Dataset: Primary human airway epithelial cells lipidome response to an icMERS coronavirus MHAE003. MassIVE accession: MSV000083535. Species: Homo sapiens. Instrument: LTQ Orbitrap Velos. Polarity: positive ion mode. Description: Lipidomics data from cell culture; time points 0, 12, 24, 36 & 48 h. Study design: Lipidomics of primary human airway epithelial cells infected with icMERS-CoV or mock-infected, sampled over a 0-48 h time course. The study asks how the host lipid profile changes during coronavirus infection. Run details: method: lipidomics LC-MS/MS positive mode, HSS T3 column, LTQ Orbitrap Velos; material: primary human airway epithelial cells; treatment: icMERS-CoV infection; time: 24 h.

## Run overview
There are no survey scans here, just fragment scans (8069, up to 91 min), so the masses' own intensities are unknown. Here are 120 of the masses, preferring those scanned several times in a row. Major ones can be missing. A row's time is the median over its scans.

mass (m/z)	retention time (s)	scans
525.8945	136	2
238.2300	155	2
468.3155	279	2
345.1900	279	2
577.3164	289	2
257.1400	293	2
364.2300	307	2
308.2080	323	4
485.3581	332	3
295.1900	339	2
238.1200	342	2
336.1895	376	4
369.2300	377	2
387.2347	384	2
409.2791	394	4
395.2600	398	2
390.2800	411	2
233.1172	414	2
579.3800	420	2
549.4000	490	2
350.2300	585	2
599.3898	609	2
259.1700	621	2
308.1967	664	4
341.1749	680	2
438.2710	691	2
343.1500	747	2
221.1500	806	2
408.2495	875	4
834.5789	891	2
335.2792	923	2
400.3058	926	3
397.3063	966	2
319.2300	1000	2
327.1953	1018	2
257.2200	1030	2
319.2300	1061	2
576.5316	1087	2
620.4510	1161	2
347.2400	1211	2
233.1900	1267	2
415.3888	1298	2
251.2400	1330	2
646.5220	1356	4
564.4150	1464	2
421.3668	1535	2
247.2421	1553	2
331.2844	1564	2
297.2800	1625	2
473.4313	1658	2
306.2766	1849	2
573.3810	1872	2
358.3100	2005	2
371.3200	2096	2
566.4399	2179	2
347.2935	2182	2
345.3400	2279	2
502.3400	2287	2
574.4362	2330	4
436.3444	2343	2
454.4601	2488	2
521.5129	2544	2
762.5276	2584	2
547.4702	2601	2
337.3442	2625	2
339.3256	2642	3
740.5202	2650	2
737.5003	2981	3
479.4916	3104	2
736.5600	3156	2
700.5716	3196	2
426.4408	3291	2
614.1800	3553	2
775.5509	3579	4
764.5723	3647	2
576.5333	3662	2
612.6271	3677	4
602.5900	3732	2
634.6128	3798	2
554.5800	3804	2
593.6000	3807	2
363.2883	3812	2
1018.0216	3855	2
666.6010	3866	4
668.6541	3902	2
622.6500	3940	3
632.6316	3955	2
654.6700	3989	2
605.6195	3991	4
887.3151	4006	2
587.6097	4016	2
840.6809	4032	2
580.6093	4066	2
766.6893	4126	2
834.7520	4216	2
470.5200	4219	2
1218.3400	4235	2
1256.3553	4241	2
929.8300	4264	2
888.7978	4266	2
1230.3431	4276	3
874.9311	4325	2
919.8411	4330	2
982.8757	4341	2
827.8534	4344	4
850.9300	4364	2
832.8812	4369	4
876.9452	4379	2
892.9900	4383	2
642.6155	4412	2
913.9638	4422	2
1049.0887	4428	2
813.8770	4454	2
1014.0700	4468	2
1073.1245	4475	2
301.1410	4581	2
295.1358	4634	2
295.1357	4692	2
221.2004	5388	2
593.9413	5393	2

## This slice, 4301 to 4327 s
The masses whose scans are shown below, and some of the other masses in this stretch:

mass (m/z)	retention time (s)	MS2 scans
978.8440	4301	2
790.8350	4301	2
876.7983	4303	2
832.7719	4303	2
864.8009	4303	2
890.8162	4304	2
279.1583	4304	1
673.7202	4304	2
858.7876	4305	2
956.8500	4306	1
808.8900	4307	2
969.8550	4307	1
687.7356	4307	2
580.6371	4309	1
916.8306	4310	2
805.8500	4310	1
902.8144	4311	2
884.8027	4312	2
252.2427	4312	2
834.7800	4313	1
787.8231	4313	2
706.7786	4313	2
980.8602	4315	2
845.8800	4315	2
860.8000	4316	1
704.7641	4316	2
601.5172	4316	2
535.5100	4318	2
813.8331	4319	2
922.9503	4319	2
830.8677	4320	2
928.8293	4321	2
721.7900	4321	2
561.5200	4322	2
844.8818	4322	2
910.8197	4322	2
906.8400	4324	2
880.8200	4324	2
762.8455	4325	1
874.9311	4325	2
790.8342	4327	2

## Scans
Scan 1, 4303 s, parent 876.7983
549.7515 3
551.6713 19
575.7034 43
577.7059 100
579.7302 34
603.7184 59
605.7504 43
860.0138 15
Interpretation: The ion is C55H106NO6+. This scan alone may not settle the call.

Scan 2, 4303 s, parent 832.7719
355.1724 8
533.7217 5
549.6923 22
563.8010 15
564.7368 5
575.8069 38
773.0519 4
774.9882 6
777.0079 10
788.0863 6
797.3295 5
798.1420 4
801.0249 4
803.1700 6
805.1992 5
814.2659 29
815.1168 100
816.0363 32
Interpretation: Best ion formula, uncertain: C53H102NO5+. This scan alone may not settle the call.

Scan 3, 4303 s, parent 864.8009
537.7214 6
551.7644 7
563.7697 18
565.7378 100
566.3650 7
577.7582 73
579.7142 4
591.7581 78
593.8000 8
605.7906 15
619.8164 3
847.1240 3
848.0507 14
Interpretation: Best ion formula, uncertain: C54H106NO6+.

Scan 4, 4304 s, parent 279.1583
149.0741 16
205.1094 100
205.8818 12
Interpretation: Best ion formula, uncertain: C16H23O4+. This scan alone may not settle the call. Some main peaks are unassigned, so the spectrum may be mixed.

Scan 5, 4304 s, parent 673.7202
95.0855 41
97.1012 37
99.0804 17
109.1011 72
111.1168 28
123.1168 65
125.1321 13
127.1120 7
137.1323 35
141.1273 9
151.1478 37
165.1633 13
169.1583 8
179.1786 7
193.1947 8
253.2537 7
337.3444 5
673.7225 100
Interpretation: Fragments with one fitting formula: 151.1478 C11H19+, 123.1168 C9H15+, 109.1011 C8H13+, 97.1012 C7H13+, 95.0855 C7H11+. Tentative formulas, best first: C47H93O+ 0.57. Top candidate: [M+H]+ of C47H92O. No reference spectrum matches.

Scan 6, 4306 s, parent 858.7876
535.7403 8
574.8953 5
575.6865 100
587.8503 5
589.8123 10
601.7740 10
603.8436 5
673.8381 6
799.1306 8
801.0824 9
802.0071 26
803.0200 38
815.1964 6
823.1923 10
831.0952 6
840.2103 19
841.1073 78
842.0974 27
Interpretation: Best ion formula, uncertain: C55H104NO5+. This scan alone may not settle the call.

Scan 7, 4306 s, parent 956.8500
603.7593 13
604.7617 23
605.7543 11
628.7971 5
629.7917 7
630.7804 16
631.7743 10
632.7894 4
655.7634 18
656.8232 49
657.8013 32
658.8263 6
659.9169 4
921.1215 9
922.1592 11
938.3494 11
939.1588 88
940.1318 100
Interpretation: Best ion formula, uncertain: C61H112NO6+. The selected precursor is its M+2 isotope peak.

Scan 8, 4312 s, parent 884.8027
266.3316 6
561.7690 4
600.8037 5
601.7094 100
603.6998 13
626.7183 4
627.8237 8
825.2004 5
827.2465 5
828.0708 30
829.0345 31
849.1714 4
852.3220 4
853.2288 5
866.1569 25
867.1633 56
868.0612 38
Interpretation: Best ion formula, uncertain: C57H106NO5+. This scan alone may not settle the call.

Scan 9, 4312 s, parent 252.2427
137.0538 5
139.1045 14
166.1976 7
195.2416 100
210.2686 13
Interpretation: The ion is C15H30N3+. This scan alone may not settle the call. Some main peaks are unassigned, so the spectrum may be mixed.

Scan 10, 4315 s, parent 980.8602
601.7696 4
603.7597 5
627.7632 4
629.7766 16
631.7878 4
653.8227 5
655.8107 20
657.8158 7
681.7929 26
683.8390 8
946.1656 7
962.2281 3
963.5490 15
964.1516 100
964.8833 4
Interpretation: Best ion formula, uncertain: C63H114NO6+. Some main peaks are unassigned, so the spectrum may be mixed.

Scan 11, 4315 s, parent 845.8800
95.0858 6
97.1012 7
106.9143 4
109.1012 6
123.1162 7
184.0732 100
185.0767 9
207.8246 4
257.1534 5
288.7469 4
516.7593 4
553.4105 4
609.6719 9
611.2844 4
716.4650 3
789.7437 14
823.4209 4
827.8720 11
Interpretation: Mass differences fit H2O to 827.8720. Fragments with one fitting formula: 123.1162 C9H15+, 109.1012 C8H13+, 97.1012 C7H13+, 95.0858 C7H11+. No confident formula. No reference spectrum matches.

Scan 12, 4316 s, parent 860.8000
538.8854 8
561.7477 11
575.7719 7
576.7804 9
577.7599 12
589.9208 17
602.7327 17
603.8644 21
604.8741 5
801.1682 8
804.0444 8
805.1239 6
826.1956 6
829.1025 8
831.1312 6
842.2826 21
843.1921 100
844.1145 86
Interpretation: Best ion formula, uncertain: C55H106NO5+. This scan alone may not settle the call.

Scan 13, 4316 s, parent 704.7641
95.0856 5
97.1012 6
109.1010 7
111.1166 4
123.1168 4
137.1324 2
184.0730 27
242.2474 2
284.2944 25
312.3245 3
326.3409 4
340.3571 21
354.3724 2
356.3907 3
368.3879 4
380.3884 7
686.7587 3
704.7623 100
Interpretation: Fragments with one fitting formula: 123.1168 C9H15+, 111.1166 C8H15+, 109.1010 C8H13+, 97.1012 C7H13+, 95.0856 C7H11+. No confident formula. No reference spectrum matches.

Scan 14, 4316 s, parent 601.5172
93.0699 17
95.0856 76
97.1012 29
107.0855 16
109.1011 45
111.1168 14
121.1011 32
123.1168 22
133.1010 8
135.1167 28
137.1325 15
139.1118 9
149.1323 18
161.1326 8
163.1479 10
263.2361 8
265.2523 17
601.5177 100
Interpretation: Likely formula C39H70O5 ([M+H-H2O]+, ion C39H69O4+).

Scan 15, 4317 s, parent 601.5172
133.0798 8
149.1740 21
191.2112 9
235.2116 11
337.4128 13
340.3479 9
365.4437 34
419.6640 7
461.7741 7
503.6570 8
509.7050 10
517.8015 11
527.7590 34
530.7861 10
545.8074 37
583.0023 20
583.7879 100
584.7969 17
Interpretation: Best ion formula, uncertain: C39H69O4+.

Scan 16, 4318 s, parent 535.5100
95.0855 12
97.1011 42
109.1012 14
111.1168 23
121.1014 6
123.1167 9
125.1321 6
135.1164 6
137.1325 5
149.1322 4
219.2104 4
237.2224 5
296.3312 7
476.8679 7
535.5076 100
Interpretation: Best ion formula, uncertain: C35H67O3+.

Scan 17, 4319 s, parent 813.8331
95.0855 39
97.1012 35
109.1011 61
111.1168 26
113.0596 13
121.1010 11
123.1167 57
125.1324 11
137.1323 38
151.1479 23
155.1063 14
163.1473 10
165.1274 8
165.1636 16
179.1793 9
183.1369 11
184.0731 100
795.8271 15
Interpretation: Mass differences fit H2O to 795.8271. Fragments with one fitting formula: 137.1323 C10H17+, 123.1167 C9H15+, 109.1011 C8H13+, 97.1012 C7H13+, 95.0855 C7H11+. No confident formula. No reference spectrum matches.

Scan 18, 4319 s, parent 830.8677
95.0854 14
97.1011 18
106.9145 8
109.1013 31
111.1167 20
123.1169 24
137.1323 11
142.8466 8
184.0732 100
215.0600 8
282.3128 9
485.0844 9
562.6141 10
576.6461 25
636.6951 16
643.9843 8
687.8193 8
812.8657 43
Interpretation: Fragments with one fitting formula: 123.1169 C9H15+, 111.1167 C8H15+, 109.1013 C8H13+, 97.1011 C7H13+, 95.0854 C7H11+. No confident formula. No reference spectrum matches.

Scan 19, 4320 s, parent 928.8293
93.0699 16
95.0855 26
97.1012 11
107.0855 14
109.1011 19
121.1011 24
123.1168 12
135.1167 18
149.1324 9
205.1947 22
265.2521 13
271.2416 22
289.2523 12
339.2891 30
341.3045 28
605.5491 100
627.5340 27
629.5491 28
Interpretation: Best ion formula, uncertain: C57H111NNaO6+. Another ion of the same compound would help confirm this.

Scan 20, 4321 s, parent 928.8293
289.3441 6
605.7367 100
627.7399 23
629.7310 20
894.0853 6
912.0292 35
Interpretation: Best ion formula, uncertain: C57H111NNaO6+. Another ion of the same compound would help confirm this.

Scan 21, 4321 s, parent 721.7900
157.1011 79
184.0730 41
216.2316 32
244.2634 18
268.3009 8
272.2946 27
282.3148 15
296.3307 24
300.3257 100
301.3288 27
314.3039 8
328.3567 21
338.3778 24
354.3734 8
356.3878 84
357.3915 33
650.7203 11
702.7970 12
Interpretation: Fragments with one fitting formula: 157.1011 C12H13+. No confident formula. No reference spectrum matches.

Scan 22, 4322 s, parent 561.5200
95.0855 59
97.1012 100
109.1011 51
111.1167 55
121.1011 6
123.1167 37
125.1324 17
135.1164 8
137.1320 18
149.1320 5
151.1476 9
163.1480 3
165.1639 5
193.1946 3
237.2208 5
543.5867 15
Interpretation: Fragments with one fitting formula: 123.1167 C9H15+, 111.1167 C8H15+, 109.1011 C8H13+, 97.1012 C7H13+, 95.0855 C7H11+. Tentative formulas, best first: C37H69O3+ 0.37. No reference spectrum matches.

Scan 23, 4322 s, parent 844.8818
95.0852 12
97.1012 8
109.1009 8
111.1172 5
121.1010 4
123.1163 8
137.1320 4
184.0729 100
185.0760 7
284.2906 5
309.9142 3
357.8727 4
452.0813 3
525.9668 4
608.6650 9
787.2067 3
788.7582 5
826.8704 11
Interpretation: Mass differences fit H2O to 826.8704. Fragments with one fitting formula: 123.1163 C9H15+, 109.1009 C8H13+, 97.1012 C7H13+, 95.0852 C7H11+. No confident formula. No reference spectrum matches.

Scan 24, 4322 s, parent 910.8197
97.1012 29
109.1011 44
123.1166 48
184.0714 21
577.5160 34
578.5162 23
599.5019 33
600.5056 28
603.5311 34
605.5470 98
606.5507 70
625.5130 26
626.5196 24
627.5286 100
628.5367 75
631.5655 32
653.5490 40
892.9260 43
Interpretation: Best ion formula, uncertain: C59H108NO5+. The call may need more than this one scan.

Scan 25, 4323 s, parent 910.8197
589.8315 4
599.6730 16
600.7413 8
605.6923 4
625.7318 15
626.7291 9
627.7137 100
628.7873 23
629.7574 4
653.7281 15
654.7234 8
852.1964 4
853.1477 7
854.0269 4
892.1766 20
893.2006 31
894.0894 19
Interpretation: Best ion formula, uncertain: C59H108NO5+. This scan alone may not settle the call.

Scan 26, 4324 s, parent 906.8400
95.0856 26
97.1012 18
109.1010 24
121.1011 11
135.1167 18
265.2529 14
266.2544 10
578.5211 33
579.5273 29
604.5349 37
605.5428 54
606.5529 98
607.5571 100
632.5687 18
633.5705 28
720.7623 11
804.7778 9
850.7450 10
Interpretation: Best ion formula, uncertain: C57H112NO6+.

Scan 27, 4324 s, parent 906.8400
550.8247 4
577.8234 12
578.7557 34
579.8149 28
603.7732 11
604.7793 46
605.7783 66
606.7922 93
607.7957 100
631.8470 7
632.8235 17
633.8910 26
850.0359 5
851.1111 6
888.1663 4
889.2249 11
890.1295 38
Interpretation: Best ion formula, uncertain: C57H112NO6+. This scan alone may not settle the call.

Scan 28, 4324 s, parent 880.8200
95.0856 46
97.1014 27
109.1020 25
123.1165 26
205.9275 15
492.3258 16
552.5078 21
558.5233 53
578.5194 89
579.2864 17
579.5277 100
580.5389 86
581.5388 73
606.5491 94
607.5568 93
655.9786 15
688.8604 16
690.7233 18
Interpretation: Fragments with one fitting formula: 123.1165 C9H15+, 109.1020 C8H13+, 97.1014 C7H13+, 95.0856 C7H11+. No confident formula. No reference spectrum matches.

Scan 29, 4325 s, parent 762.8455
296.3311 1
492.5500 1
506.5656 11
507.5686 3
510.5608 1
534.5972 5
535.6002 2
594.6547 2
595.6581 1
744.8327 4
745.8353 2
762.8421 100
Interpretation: Mass differences fit H2O to 744.8327. Tentatively hexadecyl-hydroxy-dioctadecylazanium, CCCCCCCCCCCCCCCCCC[N+](O)(CCCCCCCCCCCCCCCC)CCCCCCCCCCCCCCCCCC or a related isomer (C52H108NO, [M]+).

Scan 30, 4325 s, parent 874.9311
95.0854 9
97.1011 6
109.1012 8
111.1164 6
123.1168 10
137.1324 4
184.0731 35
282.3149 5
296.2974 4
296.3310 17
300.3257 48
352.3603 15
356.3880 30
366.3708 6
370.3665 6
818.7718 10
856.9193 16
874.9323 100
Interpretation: Mass differences fit H2O to 856.9193. Fragments with one fitting formula: 123.1168 C9H15+, 111.1164 C8H15+, 109.1012 C8H13+, 97.1011 C7H13+, 95.0854 C7H11+. No confident formula. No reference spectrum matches.

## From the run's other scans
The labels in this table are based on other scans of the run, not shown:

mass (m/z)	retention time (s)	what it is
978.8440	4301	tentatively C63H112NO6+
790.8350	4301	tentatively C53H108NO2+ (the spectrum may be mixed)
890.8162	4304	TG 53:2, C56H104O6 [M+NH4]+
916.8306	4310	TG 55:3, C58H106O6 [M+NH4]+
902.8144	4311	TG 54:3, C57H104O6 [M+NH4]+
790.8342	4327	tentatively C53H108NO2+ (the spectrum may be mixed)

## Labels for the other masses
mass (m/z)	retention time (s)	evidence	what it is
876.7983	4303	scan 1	probably C55H106NO6+
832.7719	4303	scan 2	tentatively C53H102NO5+
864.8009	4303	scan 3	tentatively C54H106NO6+
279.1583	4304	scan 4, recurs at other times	tentatively C16H23O4+ (the spectrum may be mixed) (perhaps background, or a peak's tail)
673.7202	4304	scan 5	unknown
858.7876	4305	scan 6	tentatively C55H104NO5+
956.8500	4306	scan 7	perhaps an isotope peak of C61H112NO6+
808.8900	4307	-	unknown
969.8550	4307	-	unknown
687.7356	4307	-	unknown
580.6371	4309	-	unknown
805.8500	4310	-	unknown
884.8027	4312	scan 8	tentatively C57H106NO5+
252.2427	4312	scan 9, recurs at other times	probably C15H30N3+ (the spectrum may be mixed) (perhaps background, or a peak's tail)
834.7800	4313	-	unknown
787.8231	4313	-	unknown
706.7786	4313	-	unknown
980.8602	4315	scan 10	tentatively C63H114NO6+ (the spectrum may be mixed)
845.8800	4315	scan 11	unknown
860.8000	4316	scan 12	tentatively C55H106NO5+
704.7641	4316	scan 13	unknown
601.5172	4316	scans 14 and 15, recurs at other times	probably C39H70O5 [M+H-H2O]+ (perhaps background, or a peak's tail)
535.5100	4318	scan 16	tentatively C35H67O3+
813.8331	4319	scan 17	unknown
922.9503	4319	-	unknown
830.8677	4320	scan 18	unknown
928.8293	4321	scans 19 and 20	tentatively C57H111NNaO6+
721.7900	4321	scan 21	unknown
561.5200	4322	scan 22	unknown
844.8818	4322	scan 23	unknown
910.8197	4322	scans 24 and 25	tentatively C59H108NO5+
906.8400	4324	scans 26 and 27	tentatively C57H112NO6+
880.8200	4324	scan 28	unknown
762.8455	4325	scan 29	tentatively hexadecyl-hydroxy-dioctadecylazanium or an isomer, C52H108NO [M]+, usually a lab contaminant
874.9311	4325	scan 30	unknown